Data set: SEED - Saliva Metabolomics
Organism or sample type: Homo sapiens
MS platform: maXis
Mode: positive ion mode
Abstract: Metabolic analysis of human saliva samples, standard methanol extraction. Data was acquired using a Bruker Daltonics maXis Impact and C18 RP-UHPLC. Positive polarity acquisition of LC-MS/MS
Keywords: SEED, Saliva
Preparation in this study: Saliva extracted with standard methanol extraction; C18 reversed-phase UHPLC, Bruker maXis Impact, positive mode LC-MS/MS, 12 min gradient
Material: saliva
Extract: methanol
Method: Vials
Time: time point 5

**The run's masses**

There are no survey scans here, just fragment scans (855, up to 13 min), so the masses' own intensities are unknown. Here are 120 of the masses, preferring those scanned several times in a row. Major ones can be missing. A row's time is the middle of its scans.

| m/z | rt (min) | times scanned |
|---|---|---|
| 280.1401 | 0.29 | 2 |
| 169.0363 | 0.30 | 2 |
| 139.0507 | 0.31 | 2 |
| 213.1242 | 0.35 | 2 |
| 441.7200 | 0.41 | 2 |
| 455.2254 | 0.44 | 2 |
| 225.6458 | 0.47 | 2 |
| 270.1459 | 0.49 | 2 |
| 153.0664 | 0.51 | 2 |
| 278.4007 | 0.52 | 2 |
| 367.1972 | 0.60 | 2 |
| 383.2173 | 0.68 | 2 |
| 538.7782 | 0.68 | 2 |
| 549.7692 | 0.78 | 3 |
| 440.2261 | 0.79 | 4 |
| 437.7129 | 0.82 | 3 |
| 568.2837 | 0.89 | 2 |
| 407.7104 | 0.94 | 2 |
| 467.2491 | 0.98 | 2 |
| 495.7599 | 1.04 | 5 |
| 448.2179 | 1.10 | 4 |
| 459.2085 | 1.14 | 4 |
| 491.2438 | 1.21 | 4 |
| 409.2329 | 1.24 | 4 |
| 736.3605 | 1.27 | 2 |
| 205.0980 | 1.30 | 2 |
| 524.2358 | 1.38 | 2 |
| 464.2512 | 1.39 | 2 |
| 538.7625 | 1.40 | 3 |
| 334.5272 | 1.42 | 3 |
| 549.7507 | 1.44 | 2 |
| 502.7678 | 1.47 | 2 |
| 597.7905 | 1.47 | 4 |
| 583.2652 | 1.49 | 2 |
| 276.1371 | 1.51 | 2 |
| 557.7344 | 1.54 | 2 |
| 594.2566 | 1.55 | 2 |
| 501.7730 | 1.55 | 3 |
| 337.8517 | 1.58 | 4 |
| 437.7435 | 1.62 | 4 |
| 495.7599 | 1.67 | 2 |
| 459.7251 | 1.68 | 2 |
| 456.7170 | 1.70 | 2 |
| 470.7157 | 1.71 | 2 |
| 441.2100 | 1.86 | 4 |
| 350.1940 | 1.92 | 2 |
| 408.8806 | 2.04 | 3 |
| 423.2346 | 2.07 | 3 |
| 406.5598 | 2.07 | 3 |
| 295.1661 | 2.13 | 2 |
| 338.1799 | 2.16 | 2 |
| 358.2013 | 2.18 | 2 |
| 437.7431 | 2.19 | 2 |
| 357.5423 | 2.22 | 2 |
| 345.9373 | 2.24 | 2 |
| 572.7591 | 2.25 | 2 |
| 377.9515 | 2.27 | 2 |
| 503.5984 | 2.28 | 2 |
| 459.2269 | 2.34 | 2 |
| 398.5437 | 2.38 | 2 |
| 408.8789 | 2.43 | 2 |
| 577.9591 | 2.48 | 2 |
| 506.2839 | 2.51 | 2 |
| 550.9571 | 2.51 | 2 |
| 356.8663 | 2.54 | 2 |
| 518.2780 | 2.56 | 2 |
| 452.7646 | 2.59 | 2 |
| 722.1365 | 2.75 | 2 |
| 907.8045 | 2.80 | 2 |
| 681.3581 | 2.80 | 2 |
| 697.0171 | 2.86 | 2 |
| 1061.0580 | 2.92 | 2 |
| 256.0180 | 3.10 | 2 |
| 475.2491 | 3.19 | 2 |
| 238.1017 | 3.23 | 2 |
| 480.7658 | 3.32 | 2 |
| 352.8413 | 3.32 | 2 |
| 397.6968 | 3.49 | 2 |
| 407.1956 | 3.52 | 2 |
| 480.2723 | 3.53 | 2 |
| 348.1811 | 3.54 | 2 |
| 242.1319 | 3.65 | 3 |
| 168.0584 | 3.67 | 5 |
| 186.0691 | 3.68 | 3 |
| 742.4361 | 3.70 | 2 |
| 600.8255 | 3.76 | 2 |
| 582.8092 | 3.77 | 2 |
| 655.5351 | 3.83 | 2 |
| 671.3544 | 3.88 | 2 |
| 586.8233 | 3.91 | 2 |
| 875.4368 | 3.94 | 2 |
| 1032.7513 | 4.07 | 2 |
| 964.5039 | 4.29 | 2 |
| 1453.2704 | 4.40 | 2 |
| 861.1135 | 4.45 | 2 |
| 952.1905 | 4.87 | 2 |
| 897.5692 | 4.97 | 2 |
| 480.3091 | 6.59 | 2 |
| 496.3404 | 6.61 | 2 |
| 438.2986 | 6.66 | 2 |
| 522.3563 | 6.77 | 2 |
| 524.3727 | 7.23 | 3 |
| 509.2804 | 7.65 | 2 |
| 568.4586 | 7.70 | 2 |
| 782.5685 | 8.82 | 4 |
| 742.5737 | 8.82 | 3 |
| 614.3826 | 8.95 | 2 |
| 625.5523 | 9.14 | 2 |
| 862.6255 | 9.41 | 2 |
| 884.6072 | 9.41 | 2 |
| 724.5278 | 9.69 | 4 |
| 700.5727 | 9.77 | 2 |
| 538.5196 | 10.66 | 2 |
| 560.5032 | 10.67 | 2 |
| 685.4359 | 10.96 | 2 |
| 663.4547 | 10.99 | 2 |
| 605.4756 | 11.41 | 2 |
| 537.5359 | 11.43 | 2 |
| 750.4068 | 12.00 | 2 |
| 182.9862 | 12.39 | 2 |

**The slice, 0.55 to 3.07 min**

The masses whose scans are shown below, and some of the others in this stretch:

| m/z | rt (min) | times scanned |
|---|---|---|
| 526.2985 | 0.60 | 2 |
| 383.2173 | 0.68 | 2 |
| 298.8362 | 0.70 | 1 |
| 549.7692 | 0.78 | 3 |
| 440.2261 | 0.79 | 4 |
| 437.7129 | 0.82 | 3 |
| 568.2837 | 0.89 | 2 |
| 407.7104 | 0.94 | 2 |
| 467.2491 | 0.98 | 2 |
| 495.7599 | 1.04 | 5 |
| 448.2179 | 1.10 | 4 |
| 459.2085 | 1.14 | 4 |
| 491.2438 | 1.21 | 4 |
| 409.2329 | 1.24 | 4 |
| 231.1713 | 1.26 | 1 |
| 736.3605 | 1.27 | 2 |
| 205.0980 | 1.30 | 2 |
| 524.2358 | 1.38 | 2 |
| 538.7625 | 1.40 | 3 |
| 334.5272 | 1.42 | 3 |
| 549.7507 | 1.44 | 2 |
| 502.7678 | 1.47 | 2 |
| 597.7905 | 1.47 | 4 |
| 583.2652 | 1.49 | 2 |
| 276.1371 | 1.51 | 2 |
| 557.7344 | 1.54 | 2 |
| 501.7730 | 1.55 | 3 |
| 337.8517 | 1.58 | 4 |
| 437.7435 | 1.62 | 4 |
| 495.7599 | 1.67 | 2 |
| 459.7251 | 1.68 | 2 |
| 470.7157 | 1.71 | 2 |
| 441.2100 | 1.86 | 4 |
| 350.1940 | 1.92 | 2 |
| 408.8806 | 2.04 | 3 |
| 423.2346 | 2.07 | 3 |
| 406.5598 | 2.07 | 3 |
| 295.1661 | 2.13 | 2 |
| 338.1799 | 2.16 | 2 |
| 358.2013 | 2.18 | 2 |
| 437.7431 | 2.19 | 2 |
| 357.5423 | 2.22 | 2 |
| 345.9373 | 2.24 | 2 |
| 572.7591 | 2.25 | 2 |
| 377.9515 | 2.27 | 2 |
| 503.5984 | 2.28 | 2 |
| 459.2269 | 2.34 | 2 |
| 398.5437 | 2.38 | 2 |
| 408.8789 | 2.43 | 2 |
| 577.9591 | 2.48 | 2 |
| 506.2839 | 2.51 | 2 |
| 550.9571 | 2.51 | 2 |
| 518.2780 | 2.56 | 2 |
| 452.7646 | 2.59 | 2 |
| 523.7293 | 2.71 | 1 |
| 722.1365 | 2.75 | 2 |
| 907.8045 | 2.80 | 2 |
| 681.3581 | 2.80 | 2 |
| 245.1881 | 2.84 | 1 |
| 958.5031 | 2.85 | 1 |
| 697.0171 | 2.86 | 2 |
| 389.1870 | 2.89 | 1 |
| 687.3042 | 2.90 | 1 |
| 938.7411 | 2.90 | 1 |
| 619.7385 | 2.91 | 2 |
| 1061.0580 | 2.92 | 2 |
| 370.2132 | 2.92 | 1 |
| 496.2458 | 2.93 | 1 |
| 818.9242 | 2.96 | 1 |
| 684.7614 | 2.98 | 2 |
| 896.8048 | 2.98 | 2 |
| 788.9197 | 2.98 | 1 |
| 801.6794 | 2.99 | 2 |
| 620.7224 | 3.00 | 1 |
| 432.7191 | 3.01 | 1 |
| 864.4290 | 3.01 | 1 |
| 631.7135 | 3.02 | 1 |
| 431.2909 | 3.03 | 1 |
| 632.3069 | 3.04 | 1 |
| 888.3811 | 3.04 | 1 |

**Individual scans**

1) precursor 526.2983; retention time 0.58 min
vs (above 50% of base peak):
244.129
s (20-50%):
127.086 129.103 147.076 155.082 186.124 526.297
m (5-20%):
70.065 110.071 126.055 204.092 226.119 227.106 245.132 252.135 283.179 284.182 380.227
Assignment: Ion C23H40N7O7+, likely [M+H]+ of C23H39N7O7; structure open. Confidence 0.93. Likely class: Polypeptides.
Peak assignments:
- m/z 526.297 C23H40N7O7+ precursor
- m/z 380.227 C13H30N7O6+ loss of C10H10O
- m/z 283.179 C13H23N4O3+
- m/z 252.135 C12H18N3O3+
- m/z 244.129 C10H18N3O4+
- m/z 226.119 C10H16N3O3+
- m/z 186.124 C8H16N3O2+
- m/z 155.082 C7H11N2O2+
- m/z 147.076 C5H11N2O3+
- m/z 127.086 C6H11N2O+
- m/z 126.055 C6H8NO2+
- m/z 110.071 C5H8N3+
- m/z 70.065 C4H8N+

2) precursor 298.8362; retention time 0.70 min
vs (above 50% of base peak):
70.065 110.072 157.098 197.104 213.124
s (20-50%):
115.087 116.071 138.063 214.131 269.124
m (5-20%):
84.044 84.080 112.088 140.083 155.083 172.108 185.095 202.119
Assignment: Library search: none. No confident formula. Small ions: 84.080 C5H10N+, 84.044 C4H6NO+, 70.065 C4H8N+. Often a marker: 84.080 (lysine or pipecolate immonium), 84.044 (glutamate or glutamine fragment), 70.065 (proline immonium); isomers are possible.

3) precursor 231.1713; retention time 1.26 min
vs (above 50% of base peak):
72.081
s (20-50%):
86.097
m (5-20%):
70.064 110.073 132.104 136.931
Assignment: Ion C11H23N2O3+, likely [M+H]+ of C11H22N2O3; structure open. Confidence 0.98. Likely class: Carboxylic acids and derivatives.
Peak assignments:
- m/z 86.097 C5H12N+ loss of C6H11NO3
- m/z 72.081 C4H10N+ loss of C7H13NO3
Possible structures for C11H22N2O3 [M+H]+ (probability):
- Valylleucine, CC(C)CC(NC(=O)C(N)C(C)C)C(=O)O 0.08
- ValylIsoleucine, CCC(C)C(NC(=O)C(N)C(C)C)C(=O)O 0.05
- something else 0.87

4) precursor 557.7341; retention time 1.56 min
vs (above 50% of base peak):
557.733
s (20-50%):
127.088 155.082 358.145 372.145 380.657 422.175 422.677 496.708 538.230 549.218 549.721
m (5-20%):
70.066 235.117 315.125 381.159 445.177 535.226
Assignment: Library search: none. No confident formula. Small ions: 127.088 C6H11N2O+, 70.066 C4H8N+. Often a marker: 70.066 (proline immonium); isomers are possible.

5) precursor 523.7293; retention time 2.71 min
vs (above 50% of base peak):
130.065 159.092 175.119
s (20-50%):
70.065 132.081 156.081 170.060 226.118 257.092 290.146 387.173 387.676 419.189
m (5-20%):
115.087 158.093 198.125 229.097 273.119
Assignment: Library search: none. No confident formula. Small ions: 159.092 C10H11N2+, 156.081 C11H10N+, 132.081 C9H10N+, 130.065 C9H8N+, 115.087 C5H11N2O+, 70.065 C4H8N+. Often a marker: 159.092 (tryptophan immonium), 130.065 (indole methylene), 70.065 (proline immonium); isomers are possible.

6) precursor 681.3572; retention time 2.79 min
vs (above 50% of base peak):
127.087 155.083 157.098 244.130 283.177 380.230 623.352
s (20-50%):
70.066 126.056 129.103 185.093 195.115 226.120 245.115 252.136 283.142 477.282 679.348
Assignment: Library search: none. No confident formula. Small ions: 70.066 C4H8N+. Often a marker: 70.066 (proline immonium); isomers are possible.

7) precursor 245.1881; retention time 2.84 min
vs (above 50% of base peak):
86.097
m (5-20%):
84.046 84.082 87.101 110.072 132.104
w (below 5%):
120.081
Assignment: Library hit: Leucylleucine; C12H24N2O3; [M+H]+; CC(C)CC(N)C(=O)NC(CC(C)C)C(=O)O. Ambiguous: H-Leu-Ile-OH (CCC(C)C(NC(=O)C(N)CC(C)C)C(=O)O) fits too. Class: Organic acids and derivatives / Carboxylic acids and derivatives.
Peak assignments:
- m/z 120.081 C8H10N+
- m/z 86.097 C5H12N+ loss of C7H13NO3
- m/z 84.082 C5H10N+ loss of C7H15NO3

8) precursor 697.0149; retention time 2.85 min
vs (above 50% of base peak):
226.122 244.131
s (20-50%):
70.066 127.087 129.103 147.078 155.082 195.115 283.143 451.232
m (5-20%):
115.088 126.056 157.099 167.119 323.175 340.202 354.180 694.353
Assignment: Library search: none. No confident formula. Small ions: 115.088 C5H11N2O+, 70.066 C4H8N+. Often a marker: 70.066 (proline immonium); isomers are possible.

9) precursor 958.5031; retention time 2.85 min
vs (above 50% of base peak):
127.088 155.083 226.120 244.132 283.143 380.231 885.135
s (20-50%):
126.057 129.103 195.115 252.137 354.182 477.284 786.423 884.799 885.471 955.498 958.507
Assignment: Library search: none. No confident formula. Small ions: 127.088 C6H11N2O+, 126.057 C6H8NO2+.

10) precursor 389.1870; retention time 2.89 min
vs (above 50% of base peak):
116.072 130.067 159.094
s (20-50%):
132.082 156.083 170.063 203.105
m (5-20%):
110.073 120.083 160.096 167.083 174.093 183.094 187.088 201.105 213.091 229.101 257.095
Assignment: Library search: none. No confident formula. Small ions: 132.082 C9H10N+.

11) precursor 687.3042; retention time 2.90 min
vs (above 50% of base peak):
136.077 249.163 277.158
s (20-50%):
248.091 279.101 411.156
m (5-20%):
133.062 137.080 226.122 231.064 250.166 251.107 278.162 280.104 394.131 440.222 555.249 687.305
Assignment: Ion C32H43N6O11+, likely [M+H]+ of C32H42N6O11; structure open. A better scan would help confirm this. Confidence 0.73.
Peak assignments:
- m/z 687.305 C32H43N6O11+ precursor
- m/z 555.249 C28H35N4O8+ loss of C4H8N2O3
- m/z 411.156 C22H23N2O6+
- m/z 394.131 C22H20NO6+
- m/z 249.163 C19H21+
- m/z 231.064 C9H7N6O2+
- m/z 133.062 C4H9N2O3+

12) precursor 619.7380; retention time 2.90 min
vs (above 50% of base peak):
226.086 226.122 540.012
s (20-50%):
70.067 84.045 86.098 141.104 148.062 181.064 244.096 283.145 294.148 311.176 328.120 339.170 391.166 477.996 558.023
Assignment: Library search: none. No confident formula. Small ions: 141.104 C7H13N2O+, 86.098 C5H12N+, 84.045 C4H6NO+, 70.067 C4H8N+. Often a marker: 86.098 (leucine or isoleucine immonium), 84.045 (glutamate or glutamine fragment), 70.067 (proline immonium); isomers are possible.

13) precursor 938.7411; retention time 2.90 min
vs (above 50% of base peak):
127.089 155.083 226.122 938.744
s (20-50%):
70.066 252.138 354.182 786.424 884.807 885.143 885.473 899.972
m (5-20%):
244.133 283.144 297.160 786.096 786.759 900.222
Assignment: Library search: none. No confident formula. Small ions: 70.066 C4H8N+. Often a marker: 70.066 (proline immonium); isomers are possible.

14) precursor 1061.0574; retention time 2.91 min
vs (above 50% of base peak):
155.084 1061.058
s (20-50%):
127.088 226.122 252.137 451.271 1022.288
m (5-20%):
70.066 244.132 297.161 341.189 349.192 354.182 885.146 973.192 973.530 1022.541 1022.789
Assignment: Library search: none. No confident formula. Small ions: 127.088 C6H11N2O+, 70.066 C4H8N+. Often a marker: 70.066 (proline immonium); isomers are possible.

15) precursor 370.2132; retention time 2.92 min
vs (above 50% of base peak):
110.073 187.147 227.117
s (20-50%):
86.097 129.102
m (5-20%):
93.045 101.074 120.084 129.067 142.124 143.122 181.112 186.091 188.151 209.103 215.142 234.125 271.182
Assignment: Tentative composition C21H28N3O3+. Confidence 0.54.
Peak assignments:
- m/z 271.182 C17H23N2O+ loss of C4H5NO2
- m/z 234.125 C12H16N3O2+ loss of C9H12O
- m/z 227.117 C14H15N2O+ loss of C7H13NO2
- m/z 186.091 C12H12NO+ loss of C9H16N2O2
- m/z 129.067 C5H9N2O2+
- m/z 93.045 C5H5N2+
- m/z 86.097 C5H12N+

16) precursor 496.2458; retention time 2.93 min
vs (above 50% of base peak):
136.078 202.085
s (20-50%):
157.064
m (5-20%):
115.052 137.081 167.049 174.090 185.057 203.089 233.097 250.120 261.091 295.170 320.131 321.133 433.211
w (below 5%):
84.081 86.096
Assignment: Ion C22H34N5O8+, likely [M+H]+ of C22H33N5O8; structure open. Confidence 0.98. Likely class: Polypeptides.
Peak assignments:
- m/z 433.211 C21H29N4O6+ loss of CH5NO2
- m/z 320.131 C20H18NO3+
- m/z 250.120 C12H16N3O3+
- m/z 233.097 C17H13O+
- m/z 185.057 C7H9N2O4+
- m/z 157.064 C9H7N3+•
- m/z 86.096 C5H12N+
- m/z 84.081 C5H10N+
Possible structures for C22H33N5O8 [M+H]+ (probability):
- CCC(C)C(NC(=O)C(Cc1ccc(O)cc1)NC(=O)C(CC(N)=O)NC(=O)C(N)CO)C(=O)O (in silico) 0.07
- CC(C)CC(NC(=O)C(Cc1ccc(O)cc1)NC(=O)C(CC(N)=O)NC(=O)C(N)CO)C(=O)O (in silico) 0.06
- something else 0.87

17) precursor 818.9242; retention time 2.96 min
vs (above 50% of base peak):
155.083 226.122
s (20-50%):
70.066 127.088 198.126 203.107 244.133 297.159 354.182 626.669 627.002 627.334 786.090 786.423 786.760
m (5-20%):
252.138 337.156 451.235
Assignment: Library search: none. No confident formula. Small ions: 70.066 C4H8N+. Often a marker: 70.066 (proline immonium); isomers are possible.

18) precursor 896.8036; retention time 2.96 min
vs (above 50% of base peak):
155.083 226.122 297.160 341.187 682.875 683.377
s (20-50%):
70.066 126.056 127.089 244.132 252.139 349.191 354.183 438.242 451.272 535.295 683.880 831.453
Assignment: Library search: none. No confident formula. Small ions: 126.056 C6H8NO2+, 70.066 C4H8N+. Often a marker: 70.066 (proline immonium); isomers are possible.

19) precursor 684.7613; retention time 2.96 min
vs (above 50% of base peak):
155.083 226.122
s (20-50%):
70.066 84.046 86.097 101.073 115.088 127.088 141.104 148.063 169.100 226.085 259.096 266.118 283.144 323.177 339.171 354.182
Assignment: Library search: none. No confident formula. Small ions: 127.088 C6H11N2O+, 86.097 C5H12N+, 70.066 C4H8N+. Often a marker: 86.097 (leucine or isoleucine immonium), 70.066 (proline immonium); isomers are possible.

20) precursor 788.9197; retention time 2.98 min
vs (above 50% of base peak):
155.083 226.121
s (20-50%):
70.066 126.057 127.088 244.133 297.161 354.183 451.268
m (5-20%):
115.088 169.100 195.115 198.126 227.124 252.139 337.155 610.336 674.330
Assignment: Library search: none. No confident formula. Small ions: 115.088 C5H11N2O+, 70.066 C4H8N+. Often a marker: 70.066 (proline immonium); isomers are possible.

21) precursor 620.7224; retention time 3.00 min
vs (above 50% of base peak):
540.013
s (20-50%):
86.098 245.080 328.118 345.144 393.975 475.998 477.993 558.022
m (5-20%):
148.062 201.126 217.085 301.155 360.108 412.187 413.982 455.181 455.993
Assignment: Likely inorganic or metal-containing ion. A better scan would help confirm this. Confidence 0.76.

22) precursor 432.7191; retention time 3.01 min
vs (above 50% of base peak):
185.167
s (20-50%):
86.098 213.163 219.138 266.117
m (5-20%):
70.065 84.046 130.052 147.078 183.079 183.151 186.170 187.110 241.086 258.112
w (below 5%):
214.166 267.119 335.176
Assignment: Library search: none. No confident formula. Small ions: 86.098 C5H12N+, 84.046 C4H6NO+, 70.065 C4H8N+. Often a marker: 86.098 (leucine or isoleucine immonium); isomers are possible.

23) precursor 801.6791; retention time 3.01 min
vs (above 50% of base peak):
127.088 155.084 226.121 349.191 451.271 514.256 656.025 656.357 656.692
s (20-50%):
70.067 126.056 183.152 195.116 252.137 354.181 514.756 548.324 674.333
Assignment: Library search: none. No confident formula. Small ions: 127.088 C6H11N2O+, 126.056 C6H8NO2+.

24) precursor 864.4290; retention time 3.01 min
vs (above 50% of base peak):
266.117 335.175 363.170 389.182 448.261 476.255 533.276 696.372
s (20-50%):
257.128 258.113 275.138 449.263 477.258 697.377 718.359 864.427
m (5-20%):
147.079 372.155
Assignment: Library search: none. No confident formula.

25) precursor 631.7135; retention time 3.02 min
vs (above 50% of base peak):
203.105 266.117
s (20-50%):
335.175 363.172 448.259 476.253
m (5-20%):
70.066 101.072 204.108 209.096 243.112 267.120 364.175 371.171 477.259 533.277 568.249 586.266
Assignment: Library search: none. No confident formula. Small ions: 101.072 C4H9N2O+, 70.066 C4H8N+.

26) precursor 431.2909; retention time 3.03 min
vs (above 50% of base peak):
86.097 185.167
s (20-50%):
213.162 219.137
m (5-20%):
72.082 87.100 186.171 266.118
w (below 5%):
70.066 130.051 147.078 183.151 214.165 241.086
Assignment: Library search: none. No confident formula. Small ions: 86.097 C5H12N+, 72.082 C4H10N+. Often a marker: 86.097 (leucine or isoleucine immonium); isomers are possible.

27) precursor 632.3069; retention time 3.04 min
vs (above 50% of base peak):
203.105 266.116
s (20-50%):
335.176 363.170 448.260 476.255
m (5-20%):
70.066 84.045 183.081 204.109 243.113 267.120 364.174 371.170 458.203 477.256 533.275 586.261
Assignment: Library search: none. No confident formula. Small ions: 84.045 C4H6NO+, 70.066 C4H8N+.

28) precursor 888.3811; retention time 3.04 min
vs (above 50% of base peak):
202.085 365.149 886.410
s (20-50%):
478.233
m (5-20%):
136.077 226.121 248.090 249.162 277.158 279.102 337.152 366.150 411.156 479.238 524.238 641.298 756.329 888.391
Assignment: Ion C39H54N9O15+, likely [M+H]+ of C39H53N9O15; structure open. A better scan would help confirm this. Confidence 0.72.
Peak assignments:
- m/z 249.162 C14H21N2O2+
Possible structures for C39H53N9O15 [M+H]+ (probability):
- CC(C)CC(NC(=O)C(Cc1ccc(O)cc1)NC(=O)C(CC(N)=O)NC(=O)C(N)CO)C(=O)NC(Cc1ccc(O)cc1)C(=O)NC(CC(=O)O)C(=O)NC(CC(N)=O)C(=O)O (in silico) 0.10
- something else 0.90

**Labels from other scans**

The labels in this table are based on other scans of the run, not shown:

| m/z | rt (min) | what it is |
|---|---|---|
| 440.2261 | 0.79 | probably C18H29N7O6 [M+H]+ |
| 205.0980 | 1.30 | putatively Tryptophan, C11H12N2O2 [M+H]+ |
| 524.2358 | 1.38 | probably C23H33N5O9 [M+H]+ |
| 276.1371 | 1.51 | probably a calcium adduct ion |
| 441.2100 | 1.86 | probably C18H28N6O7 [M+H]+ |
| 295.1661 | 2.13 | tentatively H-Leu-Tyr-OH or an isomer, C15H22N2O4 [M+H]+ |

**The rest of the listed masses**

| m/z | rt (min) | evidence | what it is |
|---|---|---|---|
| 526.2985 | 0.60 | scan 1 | probably C23H39N7O7 [M+H]+ |
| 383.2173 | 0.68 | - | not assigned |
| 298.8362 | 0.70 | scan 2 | not assigned |
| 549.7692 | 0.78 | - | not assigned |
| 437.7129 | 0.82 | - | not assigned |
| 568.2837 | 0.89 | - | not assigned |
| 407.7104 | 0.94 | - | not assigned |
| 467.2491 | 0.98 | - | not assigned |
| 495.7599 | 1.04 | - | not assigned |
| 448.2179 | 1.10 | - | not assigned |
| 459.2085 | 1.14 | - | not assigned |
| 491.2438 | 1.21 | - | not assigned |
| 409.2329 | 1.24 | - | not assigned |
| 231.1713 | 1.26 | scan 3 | probably C11H22N2O3 [M+H]+ |
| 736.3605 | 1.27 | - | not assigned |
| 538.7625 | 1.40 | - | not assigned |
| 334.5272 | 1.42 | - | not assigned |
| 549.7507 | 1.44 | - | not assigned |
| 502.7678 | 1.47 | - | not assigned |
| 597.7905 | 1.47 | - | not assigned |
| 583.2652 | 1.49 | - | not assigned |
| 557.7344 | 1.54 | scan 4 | not assigned |
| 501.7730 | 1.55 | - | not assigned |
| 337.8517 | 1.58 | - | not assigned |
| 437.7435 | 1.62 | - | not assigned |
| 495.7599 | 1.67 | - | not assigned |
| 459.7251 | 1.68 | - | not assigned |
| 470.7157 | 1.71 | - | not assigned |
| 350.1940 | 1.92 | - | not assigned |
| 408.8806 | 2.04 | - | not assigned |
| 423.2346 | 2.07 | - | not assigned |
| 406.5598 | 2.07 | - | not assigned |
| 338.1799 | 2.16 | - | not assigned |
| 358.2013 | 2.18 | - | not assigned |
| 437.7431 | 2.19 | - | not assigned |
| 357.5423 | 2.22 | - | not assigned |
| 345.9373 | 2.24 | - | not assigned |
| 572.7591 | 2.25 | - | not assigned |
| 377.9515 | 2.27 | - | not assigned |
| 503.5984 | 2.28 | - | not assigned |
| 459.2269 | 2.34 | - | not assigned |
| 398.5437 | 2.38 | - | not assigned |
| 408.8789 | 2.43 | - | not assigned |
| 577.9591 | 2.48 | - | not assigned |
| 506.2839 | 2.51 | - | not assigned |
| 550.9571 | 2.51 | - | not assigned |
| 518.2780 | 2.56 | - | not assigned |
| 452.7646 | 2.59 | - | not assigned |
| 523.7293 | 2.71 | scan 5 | not assigned |
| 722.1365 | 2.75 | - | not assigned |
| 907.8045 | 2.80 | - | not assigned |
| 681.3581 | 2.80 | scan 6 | not assigned |
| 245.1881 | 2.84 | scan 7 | putatively Leucylleucine or an isomer, C12H24N2O3 [M+H]+ |
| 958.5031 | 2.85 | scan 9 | not assigned |
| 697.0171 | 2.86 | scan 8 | not assigned |
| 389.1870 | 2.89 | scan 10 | not assigned |
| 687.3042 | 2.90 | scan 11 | probably C32H42N6O11 [M+H]+ |
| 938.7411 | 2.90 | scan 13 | not assigned |
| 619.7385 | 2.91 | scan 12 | not assigned |
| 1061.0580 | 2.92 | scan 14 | not assigned |
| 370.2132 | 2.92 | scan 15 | tentatively C21H28N3O3+ |
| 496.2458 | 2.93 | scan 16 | probably C22H33N5O8 [M+H]+ |
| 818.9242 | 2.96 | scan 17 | not assigned |
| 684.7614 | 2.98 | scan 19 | not assigned |
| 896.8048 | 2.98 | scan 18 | not assigned |
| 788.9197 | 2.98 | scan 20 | not assigned |
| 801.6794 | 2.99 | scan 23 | not assigned |
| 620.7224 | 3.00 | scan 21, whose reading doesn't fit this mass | not assigned |
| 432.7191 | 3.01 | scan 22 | not assigned |
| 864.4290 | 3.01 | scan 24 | not assigned |
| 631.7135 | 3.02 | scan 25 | not assigned |
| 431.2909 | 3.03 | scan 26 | not assigned |
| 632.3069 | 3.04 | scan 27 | not assigned |
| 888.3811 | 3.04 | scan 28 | probably C39H53N9O15 [M+H]+ |